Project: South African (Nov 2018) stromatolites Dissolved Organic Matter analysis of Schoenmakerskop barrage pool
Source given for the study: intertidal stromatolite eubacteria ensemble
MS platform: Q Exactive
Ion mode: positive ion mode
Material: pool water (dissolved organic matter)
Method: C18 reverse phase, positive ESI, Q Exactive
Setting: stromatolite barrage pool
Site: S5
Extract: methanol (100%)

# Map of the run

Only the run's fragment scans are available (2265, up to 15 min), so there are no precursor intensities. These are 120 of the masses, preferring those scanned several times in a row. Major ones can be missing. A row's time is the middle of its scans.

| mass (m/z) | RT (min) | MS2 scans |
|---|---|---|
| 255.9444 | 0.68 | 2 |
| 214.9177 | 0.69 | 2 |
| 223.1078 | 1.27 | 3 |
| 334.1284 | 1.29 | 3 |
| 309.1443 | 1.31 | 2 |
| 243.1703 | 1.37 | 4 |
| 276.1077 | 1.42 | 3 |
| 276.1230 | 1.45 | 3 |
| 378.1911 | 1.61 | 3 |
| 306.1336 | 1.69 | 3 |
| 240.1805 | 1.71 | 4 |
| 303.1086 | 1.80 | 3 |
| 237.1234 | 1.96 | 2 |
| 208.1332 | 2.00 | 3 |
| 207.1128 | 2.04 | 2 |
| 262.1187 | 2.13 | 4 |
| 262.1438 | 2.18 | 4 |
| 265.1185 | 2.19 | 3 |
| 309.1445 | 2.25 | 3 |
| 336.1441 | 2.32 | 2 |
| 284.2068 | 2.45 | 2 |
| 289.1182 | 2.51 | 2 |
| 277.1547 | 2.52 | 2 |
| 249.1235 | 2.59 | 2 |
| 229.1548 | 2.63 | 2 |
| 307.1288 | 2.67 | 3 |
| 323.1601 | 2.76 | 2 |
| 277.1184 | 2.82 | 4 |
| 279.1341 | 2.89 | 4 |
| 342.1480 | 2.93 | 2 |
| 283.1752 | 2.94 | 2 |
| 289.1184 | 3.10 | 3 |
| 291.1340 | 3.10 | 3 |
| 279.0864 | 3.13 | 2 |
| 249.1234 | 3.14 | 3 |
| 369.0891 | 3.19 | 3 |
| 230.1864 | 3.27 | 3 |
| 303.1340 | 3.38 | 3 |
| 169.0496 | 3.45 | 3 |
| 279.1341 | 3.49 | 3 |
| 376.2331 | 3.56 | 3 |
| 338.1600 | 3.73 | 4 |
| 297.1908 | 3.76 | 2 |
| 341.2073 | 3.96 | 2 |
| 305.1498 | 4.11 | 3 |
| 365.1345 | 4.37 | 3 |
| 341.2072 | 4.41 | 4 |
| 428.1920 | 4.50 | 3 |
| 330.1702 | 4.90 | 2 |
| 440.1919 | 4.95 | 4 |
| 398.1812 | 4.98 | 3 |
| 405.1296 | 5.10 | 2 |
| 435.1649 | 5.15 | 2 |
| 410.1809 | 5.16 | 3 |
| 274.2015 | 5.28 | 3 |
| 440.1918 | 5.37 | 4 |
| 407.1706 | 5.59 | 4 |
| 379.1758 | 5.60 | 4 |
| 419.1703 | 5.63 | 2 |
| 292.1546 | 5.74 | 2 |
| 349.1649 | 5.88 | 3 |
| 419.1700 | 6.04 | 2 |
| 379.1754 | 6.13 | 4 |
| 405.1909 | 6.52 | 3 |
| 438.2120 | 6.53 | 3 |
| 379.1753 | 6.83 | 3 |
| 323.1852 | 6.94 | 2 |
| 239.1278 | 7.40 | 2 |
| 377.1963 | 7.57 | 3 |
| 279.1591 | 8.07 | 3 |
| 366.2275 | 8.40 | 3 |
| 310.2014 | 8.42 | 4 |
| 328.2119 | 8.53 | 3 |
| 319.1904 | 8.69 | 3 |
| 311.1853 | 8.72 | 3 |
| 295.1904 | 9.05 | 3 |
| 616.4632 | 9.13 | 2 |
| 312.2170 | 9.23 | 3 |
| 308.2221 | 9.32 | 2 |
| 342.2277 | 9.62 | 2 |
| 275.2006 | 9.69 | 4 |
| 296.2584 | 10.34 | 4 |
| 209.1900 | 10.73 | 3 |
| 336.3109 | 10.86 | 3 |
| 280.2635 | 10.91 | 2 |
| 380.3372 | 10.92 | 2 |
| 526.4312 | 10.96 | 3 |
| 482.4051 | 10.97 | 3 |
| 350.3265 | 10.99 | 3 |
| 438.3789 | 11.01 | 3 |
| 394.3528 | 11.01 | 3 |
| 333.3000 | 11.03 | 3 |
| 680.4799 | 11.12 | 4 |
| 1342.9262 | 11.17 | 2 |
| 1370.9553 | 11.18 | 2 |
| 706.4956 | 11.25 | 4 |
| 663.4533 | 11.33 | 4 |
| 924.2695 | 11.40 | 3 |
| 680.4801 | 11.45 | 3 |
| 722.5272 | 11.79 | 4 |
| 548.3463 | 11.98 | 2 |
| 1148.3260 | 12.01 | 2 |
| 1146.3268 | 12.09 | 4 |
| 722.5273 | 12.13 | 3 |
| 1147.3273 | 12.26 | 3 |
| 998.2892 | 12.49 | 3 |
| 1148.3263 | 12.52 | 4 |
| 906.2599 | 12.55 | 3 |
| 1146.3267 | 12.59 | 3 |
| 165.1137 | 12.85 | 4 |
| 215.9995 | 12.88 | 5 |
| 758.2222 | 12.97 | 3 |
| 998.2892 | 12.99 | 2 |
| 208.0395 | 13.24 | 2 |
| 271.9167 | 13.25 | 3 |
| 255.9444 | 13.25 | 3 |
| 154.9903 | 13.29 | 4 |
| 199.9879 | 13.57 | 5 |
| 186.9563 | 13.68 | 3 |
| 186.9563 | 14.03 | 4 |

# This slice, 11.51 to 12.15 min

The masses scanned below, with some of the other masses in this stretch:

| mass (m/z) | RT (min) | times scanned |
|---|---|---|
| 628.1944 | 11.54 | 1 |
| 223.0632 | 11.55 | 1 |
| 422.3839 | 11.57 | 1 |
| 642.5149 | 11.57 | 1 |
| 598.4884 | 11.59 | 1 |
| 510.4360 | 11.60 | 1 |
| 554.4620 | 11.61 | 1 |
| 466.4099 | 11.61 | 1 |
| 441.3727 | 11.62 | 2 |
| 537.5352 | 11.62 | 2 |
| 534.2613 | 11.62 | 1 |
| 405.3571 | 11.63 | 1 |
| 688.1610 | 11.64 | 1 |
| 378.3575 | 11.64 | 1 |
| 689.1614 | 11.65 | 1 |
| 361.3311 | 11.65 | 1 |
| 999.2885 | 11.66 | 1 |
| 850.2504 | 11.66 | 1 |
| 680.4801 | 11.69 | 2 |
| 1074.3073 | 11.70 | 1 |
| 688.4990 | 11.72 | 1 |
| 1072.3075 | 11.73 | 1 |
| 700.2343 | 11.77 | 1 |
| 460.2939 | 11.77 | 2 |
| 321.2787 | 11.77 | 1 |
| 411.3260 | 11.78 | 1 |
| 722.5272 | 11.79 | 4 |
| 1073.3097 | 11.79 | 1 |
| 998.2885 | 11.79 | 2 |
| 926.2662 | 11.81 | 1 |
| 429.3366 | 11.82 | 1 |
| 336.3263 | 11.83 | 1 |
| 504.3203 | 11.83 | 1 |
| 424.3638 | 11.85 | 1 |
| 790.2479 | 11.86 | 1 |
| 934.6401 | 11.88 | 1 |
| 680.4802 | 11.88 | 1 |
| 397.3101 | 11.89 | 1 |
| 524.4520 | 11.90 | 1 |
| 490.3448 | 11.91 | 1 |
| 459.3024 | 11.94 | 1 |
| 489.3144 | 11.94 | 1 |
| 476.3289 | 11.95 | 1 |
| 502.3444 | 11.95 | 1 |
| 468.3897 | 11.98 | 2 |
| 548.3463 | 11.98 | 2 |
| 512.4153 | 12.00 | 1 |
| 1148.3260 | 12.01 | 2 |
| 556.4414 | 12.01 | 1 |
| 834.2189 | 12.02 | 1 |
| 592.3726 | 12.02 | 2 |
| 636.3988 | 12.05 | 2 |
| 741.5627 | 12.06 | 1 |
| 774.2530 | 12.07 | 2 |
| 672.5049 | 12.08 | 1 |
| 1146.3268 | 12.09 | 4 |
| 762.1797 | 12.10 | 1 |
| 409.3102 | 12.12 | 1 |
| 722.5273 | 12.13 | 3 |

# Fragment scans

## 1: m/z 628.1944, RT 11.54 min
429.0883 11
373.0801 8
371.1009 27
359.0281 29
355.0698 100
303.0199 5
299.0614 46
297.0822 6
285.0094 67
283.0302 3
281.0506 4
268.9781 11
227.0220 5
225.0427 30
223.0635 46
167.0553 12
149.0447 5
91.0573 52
Reads as siloxane background ion.

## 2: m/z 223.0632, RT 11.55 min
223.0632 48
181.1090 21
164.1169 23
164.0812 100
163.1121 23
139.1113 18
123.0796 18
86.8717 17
Formula: undetermined. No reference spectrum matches.

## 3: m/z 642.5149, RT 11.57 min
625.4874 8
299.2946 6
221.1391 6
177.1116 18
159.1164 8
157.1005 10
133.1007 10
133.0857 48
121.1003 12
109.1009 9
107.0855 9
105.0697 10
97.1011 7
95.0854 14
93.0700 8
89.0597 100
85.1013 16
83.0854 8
C33H72NO10+; most likely C33H68O10 as [M+NH4]+. No structure assigned.
Peak assignments:
  83.0854 C6H11+
  85.1013 C6H13+
  89.0597 C4H9O2+
  93.0700 C7H9+
  95.0854 C7H11+
  97.1011 C7H13+
  105.0697 C8H9+
  107.0855 C8H11+
  109.1009 C8H13+
  157.1005 C12H13+
  159.1164 C12H15+
  177.1116 C8H17O4+
  221.1391 C10H21O5+
  299.2946 C19H39O2+
  625.4874 C33H69O10+
Chance of each structure for C33H68O10 [M+NH4]+:
  CCCCCCCCCCCCCCCOCCOCCOCCOCCOCCOCCOCCOCCOCCO (0.48)
  something else (0.52)

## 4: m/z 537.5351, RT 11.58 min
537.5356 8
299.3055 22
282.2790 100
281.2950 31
Likely N-[2-(hexadecanoylamino)ethyl]hexadecanamide, CCCCCCCCCCCCCCCC(=O)NCCNC(=O)CCCCCCCCCCCCCCC or a close isomer (C34H68N2O2, [M+H]+).
Peak assignments:
  281.2950 C18H37N2+
  282.2790 C18H36NO+
  299.3055 C18H39N2O+
  537.5356 C34H69N2O2+ precursor

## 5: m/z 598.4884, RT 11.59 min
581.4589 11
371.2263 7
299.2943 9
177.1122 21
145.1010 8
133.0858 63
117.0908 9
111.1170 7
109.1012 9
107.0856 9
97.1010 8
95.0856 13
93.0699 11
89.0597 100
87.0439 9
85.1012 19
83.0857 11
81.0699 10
Tentatively CCCCCCCCCCCCCCCOCCOCCOCCOCCOCCOCCOCCOCCO or a related isomer (C31H64O9, [M+NH4]+).
Peak assignments:
  81.0699 C6H9+
  83.0857 C6H11+
  85.1012 C6H13+
  87.0439 C4H7O2+
  93.0699 C7H9+
  95.0856 C7H11+
  97.1010 C7H13+
  107.0856 C8H11+
  109.1012 C8H13+
  111.1170 C8H15+
  117.0908 C6H13O2+
  145.1010 C11H13+
  299.2943 C19H39O2+
  371.2263 C16H35O9+
Chance of each structure for C31H64O9 [M+NH4]+:
  CCCCCCCCCCCCCCCOCCOCCOCCOCCOCCOCCOCCOCCO (0.35)
  something else (0.65)

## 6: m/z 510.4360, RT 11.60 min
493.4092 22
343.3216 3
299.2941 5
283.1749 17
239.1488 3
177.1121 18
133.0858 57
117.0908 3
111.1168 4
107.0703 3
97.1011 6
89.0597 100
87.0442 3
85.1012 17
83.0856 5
Tentatively CCCCCCCCCCCCCCCOCCOCCOCCOCCOCCOCCO or a related isomer (C27H56O7, [M+NH4]+).
Peak assignments:
  83.0856 C6H11+
  85.1012 C6H13+
  97.1011 C7H13+
  283.1749 C12H27O7+
  493.4092 C27H57O7+

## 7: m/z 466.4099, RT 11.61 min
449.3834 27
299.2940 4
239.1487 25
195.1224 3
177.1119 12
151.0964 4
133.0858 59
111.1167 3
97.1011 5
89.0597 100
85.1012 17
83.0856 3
Tentatively CCCCCCCCCCCCCCCOCCOCCOCCOCCOCCO or a related isomer (C25H52O6, [M+NH4]+).
Peak assignments:
  85.1012 C6H13+
  97.1011 C7H13+
  239.1487 C10H23O6+
  449.3834 C25H53O6+

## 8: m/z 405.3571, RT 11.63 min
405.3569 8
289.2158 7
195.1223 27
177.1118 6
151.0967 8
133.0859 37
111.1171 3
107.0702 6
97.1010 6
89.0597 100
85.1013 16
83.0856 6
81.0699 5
Tentatively 2-[2-[2-(2-pentadecoxyethoxy)ethoxy]ethoxy]ethanol, CCCCCCCCCCCCCCCOCCOCCOCCOCCO or a related isomer (C23H48O5, [M+H]+).
Peak assignments:
  81.0699 C6H9+
  83.0856 C6H11+
  85.1013 C6H13+
  97.1010 C7H13+
  107.0702 C4H11O3+
  151.0967 C6H15O4+
  195.1223 C8H19O5+
  405.3569 C23H49O5+ precursor

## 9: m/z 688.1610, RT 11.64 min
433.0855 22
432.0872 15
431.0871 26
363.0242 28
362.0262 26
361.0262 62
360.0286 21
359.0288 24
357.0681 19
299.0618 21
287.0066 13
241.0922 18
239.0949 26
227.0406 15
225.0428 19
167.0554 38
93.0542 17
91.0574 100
Reads as siloxane background ion.

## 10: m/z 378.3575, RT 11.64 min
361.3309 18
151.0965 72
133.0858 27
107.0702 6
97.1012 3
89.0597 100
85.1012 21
Tentatively 2-[2-(2-pentadecoxyethoxy)ethoxy]ethanol, CCCCCCCCCCCCCCCOCCOCCOCCO or a related isomer (C21H44O4, [M+NH4]+).
Peak assignments:
  85.1012 C6H13+
  107.0702 C4H11O3+
  151.0965 C6H15O4+
  361.3309 C21H45O4+

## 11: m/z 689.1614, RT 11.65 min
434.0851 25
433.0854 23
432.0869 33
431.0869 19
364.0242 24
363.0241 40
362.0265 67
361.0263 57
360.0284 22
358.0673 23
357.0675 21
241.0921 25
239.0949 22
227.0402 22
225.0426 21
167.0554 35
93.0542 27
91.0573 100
Low-mass fragments fit 93.0542 C3H9O3+. Formula: undetermined. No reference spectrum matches.

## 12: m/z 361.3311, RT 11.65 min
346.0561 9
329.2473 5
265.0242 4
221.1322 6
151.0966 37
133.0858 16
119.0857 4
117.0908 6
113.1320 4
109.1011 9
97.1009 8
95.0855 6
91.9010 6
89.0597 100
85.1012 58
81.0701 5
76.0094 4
Comes out with scan 10, and together they fit one molecule, C21H44O4, as [M+NH4]+ there and [M+H]+ here. Likely 2-[2-(2-pentadecoxyethoxy)ethoxy]ethanol, CCCCCCCCCCCCCCCOCCOCCOCCO or a close isomer (C21H44O4, [M+H]+).
Peak assignments:
  81.0701 C6H9+
  85.1012 C6H13+
  95.0855 C7H11+
  97.1009 C7H13+
  109.1011 C8H13+
  117.0908 C6H13O2+
  119.0857 C9H11+
  151.0966 C6H15O4+

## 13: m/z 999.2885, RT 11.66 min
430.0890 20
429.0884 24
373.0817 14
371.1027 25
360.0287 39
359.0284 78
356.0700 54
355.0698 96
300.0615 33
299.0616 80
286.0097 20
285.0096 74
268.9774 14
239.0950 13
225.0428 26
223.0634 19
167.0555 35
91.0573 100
Reads as siloxane background ion.

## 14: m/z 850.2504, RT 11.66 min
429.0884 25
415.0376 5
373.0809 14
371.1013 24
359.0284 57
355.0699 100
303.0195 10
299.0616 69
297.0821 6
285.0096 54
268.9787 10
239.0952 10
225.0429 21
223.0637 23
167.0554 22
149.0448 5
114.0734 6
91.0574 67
Reads as siloxane background ion.

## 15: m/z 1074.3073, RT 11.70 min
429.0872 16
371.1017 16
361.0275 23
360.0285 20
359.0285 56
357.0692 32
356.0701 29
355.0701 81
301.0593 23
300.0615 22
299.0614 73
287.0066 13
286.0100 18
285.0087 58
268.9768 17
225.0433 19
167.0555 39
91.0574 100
Reads as siloxane background ion.

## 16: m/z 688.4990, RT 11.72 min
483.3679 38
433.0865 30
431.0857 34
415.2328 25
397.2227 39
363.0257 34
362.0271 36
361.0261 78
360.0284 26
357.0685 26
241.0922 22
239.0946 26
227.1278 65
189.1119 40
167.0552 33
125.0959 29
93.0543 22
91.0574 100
The ion is C37H70NO10+.

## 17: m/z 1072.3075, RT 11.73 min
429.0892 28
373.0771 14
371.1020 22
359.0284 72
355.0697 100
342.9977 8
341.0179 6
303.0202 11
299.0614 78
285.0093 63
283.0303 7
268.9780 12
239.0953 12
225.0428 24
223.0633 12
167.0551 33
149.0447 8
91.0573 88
Reads as siloxane background ion.

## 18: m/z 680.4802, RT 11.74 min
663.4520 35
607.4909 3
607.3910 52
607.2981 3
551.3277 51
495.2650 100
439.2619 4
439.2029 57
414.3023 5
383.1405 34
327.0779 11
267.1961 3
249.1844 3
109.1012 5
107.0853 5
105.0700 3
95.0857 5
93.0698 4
Likely Tris(2,4-di-tert-butylphenyl)phosphate, CC(C)(C)c1ccc(OP(=O)(Oc2ccc(C(C)(C)C)cc2C(C)(C)C)Oc2ccc(C(C)(C)C)cc2C(C)(C)C)c(C(C)(C)C)c1 (C42H63O4P, [M+NH4]+). Likely class: Organic phosphoric acids and derivatives.
Peak assignments:
  93.0698 C7H9+
  95.0857 C7H11+
  107.0853 C8H11+
  109.1012 C8H13+
  327.0779 C18H16O4P+
  383.1405 C22H24O4P+
  439.2029 C26H32O4P+
  495.2650 C30H40O4P+
  551.3277 C34H48O4P+
  607.3910 C38H56O4P+
  663.4520 C42H64O4P+
Chance of each structure for C42H63O4P [M+NH4]+:
  Tris(2,4-di-tert-butylphenyl)phosphate, CC(C)(C)c1ccc(OP(=O)(Oc2ccc(C(C)(C)C)cc2C(C)(C)C)Oc2ccc(C(C)(C)C)cc2C(C)(C)C)c(C(C)(C)C)c1 (0.82)
  something else (0.18)

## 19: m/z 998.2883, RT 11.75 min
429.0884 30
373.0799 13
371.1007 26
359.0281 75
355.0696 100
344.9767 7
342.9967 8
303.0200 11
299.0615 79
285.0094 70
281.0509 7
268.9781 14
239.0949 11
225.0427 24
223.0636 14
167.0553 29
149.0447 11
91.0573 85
Reads as siloxane background ion.

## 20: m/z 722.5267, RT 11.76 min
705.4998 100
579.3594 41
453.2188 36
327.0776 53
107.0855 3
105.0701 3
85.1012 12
Ion formula probably C45H73NO4P+.
Peak assignments:
  85.1012 C6H13+
  327.0776 C18H16O4P+
  453.2188 C27H34O4P+
  579.3594 C36H52O4P+
  705.4998 C45H70O4P+
Chance of each structure for C45H69O4P [M+NH4]+:
  tris(4-nonylphenyl) phosphate, CCCCCCCCCc1ccc(OP(=O)(Oc2ccc(CCCCCCCCC)cc2)Oc2ccc(CCCCCCCCC)cc2)cc1 (0.20)
  tris(2-nonylphenyl) phosphate, CCCCCCCCCc1ccccc1OP(=O)(Oc1ccccc1CCCCCCCCC)Oc1ccccc1CCCCCCCCC (0.05)
  (3-nonylphenyl) bis(4-nonylphenyl) phosphate, CCCCCCCCCc1ccc(OP(=O)(Oc2ccc(CCCCCCCCC)cc2)Oc2cccc(CCCCCCCCC)c2)cc1 (0.03)
  CC(C)CCCCCCc1ccc(OP(=O)(Oc2ccc(CCCCCCC(C)C)cc2)Oc2ccc(CCCCCCC(C)C)cc2)cc1 (in silico) (0.03)
  something else (0.69)

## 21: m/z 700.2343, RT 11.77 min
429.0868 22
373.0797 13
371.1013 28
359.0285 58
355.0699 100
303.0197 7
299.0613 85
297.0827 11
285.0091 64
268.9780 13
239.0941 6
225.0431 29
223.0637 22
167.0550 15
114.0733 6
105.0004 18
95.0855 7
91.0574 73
Reads as siloxane background ion.

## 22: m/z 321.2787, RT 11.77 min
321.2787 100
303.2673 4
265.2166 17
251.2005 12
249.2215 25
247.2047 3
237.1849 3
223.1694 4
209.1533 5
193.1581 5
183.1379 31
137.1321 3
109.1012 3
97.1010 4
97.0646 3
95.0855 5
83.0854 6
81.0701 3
C21H37O2+; most likely C21H36O2 as [M+H]+. No structure assigned.
Peak assignments:
  81.0701 C6H9+
  83.0854 C6H11+
  95.0855 C7H11+
  97.0646 C6H9O+
  97.1010 C7H13+
  109.1012 C8H13+
  137.1321 C10H17+
  183.1379 C11H19O2+
  193.1581 C13H21O+
  209.1533 C13H21O2+
  223.1694 C14H23O2+
  237.1849 C15H25O2+
  247.2047 C17H27O+
  249.2215 C17H29O+
  251.2005 C16H27O2+
  265.2166 C17H29O2+
  303.2673 C21H35O+
  321.2787 C21H37O2+ precursor

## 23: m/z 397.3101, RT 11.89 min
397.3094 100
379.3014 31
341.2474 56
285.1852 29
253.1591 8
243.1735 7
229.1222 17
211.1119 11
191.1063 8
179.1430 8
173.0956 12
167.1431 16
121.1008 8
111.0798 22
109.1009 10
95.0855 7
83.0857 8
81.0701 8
Ion formula probably C27H41O2+.
Peak assignments:
  81.0701 C6H9+
  83.0857 C6H11+
  95.0855 C7H11+
  109.1009 C8H13+
  111.0798 C7H11O+
  167.1431 C11H19O+
  173.0956 C12H13O+
  179.1430 C12H19O+
  191.1063 C12H15O2+
  211.1119 C15H15O+
  229.1222 C15H17O2+
  243.1735 C17H23O+
  253.1591 C18H21O+
  285.1852 C19H25O2+
  341.2474 C23H33O2+
  397.3094 C27H41O2+ precursor

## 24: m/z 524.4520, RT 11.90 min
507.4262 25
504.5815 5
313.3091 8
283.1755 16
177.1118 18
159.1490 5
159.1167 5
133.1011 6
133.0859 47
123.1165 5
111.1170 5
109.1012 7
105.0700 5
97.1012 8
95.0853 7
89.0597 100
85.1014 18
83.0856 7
C28H62NO7+; most likely C28H58O7 as [M+NH4]+. No structure assigned.
Peak assignments:
  83.0856 C6H11+
  85.1014 C6H13+
  95.0853 C7H11+
  97.1012 C7H13+
  105.0700 C8H9+
  109.1012 C8H13+
  111.1170 C8H15+
  123.1165 C9H15+
  159.1167 C12H15+
  283.1755 C12H27O7+
  507.4262 C28H59O7+
Chance of each structure for C28H58O7 [M+NH4]+:
  CCCCCCCCCCCCCCCCOCCOCCOCCOCCOCCOCCO (0.37)
  something else (0.63)

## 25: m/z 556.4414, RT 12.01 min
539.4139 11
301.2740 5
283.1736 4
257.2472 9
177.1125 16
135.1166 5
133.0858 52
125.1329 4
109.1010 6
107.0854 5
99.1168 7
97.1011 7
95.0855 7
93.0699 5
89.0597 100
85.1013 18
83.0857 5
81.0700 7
Tentatively Octaethylene glycol monododecyl ether, CCCCCCCCCCCCOCCOCCOCCOCCOCCOCCOCCOCCO or a related isomer (C28H58O9, [M+NH4]+). Likely class: Organooxygen compounds.
Peak assignments:
  81.0700 C6H9+
  83.0857 C6H11+
  85.1013 C6H13+
  89.0597 C4H9O2+
  93.0699 C7H9+
  95.0855 C7H11+
  97.1011 C7H13+
  99.1168 C7H15+
  107.0854 C8H11+
  109.1010 C8H13+
  125.1329 C9H17+
  135.1166 C10H15+
  177.1125 C8H17O4+
  257.2472 C16H33O2+
  301.2740 C18H37O3+
  539.4139 C28H59O9+
Chance of each structure for C28H58O9 [M+NH4]+:
  Octaethylene glycol monododecyl ether, CCCCCCCCCCCCOCCOCCOCCOCCOCCOCCOCCOCCO (0.34)
  something else (0.66)

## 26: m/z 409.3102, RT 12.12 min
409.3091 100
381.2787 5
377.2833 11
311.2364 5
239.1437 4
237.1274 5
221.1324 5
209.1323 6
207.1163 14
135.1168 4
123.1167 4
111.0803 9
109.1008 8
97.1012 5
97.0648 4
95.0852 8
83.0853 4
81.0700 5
The ion is C28H41O2+.
Peak assignments:
  81.0700 C6H9+
  83.0853 C6H11+
  95.0852 C7H11+
  97.0648 C6H9O+
  97.1012 C7H13+
  109.1008 C8H13+
  111.0803 C7H11O+
  123.1167 C9H15+
  135.1168 C10H15+
  207.1163 C16H15+
  209.1323 C16H17+
  221.1324 C17H17+
  237.1274 C17H17O+
  239.1437 C17H19O+
  311.2364 C22H31O+
  377.2833 C27H37O+
  381.2787 C26H37O2+
  409.3091 C28H41O2+ precursor

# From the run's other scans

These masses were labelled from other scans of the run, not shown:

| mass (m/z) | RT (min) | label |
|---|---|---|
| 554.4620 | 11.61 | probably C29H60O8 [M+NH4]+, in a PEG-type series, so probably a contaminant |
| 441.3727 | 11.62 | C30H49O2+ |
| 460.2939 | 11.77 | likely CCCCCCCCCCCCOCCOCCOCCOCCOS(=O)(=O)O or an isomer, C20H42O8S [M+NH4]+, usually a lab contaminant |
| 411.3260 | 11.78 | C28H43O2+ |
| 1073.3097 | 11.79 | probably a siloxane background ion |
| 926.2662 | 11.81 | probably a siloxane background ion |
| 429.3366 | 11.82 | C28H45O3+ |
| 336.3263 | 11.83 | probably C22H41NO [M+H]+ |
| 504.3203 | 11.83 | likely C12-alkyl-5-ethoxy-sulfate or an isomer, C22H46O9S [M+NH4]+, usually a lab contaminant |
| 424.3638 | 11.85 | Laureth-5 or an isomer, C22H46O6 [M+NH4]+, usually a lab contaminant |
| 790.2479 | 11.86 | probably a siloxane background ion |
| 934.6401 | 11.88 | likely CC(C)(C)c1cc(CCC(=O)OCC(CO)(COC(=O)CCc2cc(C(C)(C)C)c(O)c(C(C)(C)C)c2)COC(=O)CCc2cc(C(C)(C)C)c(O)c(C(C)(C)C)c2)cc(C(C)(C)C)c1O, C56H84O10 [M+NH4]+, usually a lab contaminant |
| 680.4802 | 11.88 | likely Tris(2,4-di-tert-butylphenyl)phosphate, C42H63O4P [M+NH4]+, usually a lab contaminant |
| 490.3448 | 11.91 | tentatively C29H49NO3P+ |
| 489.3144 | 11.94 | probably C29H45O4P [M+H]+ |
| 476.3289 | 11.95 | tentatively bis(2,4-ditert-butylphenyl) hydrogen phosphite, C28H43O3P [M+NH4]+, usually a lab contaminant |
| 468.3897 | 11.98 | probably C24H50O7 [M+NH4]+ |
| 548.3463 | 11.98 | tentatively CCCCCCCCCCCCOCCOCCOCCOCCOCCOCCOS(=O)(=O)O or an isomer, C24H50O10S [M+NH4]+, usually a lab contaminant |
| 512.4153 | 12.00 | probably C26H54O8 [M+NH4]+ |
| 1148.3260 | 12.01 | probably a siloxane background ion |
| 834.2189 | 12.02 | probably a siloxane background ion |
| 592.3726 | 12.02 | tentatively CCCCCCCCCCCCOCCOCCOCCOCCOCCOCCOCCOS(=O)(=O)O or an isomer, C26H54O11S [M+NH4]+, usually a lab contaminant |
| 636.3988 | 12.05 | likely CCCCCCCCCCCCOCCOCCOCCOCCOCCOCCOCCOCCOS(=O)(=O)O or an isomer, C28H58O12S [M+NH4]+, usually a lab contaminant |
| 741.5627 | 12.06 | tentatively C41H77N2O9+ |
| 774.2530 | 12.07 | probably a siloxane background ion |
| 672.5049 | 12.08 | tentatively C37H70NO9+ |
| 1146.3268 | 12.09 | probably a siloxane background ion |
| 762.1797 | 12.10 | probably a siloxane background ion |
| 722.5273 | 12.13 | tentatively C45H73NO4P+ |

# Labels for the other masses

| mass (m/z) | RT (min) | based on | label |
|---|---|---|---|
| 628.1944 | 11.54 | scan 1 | probably a siloxane background ion |
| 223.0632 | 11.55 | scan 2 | unlabelled |
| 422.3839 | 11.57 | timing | probably [M+NH4]+ of the molecule that gives 405.3571 (C23H48O5), usually a lab contaminant |
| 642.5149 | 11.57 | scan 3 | probably C33H68O10 [M+NH4]+, in a PEG-type series, so probably a contaminant |
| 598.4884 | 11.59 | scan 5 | tentatively CCCCCCCCCCCCCCCOCCOCCOCCOCCOCCOCCOCCOCCO or an isomer, C31H64O9 [M+NH4]+, usually a lab contaminant |
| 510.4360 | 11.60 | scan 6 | tentatively CCCCCCCCCCCCCCCOCCOCCOCCOCCOCCOCCO or an isomer, C27H56O7 [M+NH4]+, usually a lab contaminant |
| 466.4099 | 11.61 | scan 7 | tentatively CCCCCCCCCCCCCCCOCCOCCOCCOCCOCCO or an isomer, C25H52O6 [M+NH4]+, usually a lab contaminant |
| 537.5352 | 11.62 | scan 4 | likely N-[2-(hexadecanoylamino)ethyl]hexadecanamide or an isomer, C34H68N2O2 [M+H]+, usually a lab contaminant |
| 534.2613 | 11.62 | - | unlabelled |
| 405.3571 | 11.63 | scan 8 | tentatively 2-[2-[2-(2-pentadecoxyethoxy)ethoxy]ethoxy]ethanol or an isomer, C23H48O5 [M+H]+, usually a lab contaminant |
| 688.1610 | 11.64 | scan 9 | probably a siloxane background ion |
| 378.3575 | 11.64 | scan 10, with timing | probably [M+NH4]+ of the molecule that gives 361.3311 (likely 2-[2-(2-pentadecoxyethoxy)ethoxy]ethanol or an isomer), usually a lab contaminant |
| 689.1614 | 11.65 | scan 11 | unlabelled |
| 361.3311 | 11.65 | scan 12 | likely 2-[2-(2-pentadecoxyethoxy)ethoxy]ethanol or an isomer, C21H44O4 [M+H]+, usually a lab contaminant |
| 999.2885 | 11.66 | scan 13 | probably a siloxane background ion |
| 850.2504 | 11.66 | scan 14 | probably a siloxane background ion |
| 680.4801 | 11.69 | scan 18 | likely Tris(2,4-di-tert-butylphenyl)phosphate, C42H63O4P [M+NH4]+, usually a lab contaminant |
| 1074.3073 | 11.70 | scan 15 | probably a siloxane background ion |
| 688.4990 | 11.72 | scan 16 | probably C37H70NO10+ |
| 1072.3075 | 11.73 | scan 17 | probably a siloxane background ion |
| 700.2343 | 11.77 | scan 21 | probably a siloxane background ion |
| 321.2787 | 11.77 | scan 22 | probably C21H36O2 [M+H]+ |
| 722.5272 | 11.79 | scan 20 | tentatively C45H73NO4P+ |
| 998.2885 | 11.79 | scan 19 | probably a siloxane background ion |
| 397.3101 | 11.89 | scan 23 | tentatively C27H41O2+ |
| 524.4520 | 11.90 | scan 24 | probably C28H58O7 [M+NH4]+ |
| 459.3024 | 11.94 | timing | probably [M+H]+ of the molecule that gives 476.3289 (C28H43O3P), usually a lab contaminant |
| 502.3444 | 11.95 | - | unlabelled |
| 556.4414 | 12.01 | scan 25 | tentatively Octaethylene glycol monododecyl ether or an isomer, C28H58O9 [M+NH4]+, usually a lab contaminant |
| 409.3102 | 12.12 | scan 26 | C28H41O2+ |

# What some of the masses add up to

- At 11.63 min, 2 masses probably come from one molecule, tentatively 2-[2-[2-(2-pentadecoxyethoxy)ethoxy]ethoxy]ethanol or an isomer (C23H48O5), usually a lab contaminant: 405.3571 [M+H]+ and 422.3839 [M+NH4]+.
- At 11.65 min, 2 masses probably come from one molecule, likely 2-[2-(2-pentadecoxyethoxy)ethoxy]ethanol or an isomer (C21H44O4), usually a lab contaminant: 361.3311 [M+H]+ and 378.3575 [M+NH4]+.
- At 11.95 min, 2 masses probably come from one molecule, tentatively bis(2,4-ditert-butylphenyl) hydrogen phosphite (C28H43O3P), usually a lab contaminant: 476.3289 [M+NH4]+ and 459.3024 [M+H]+.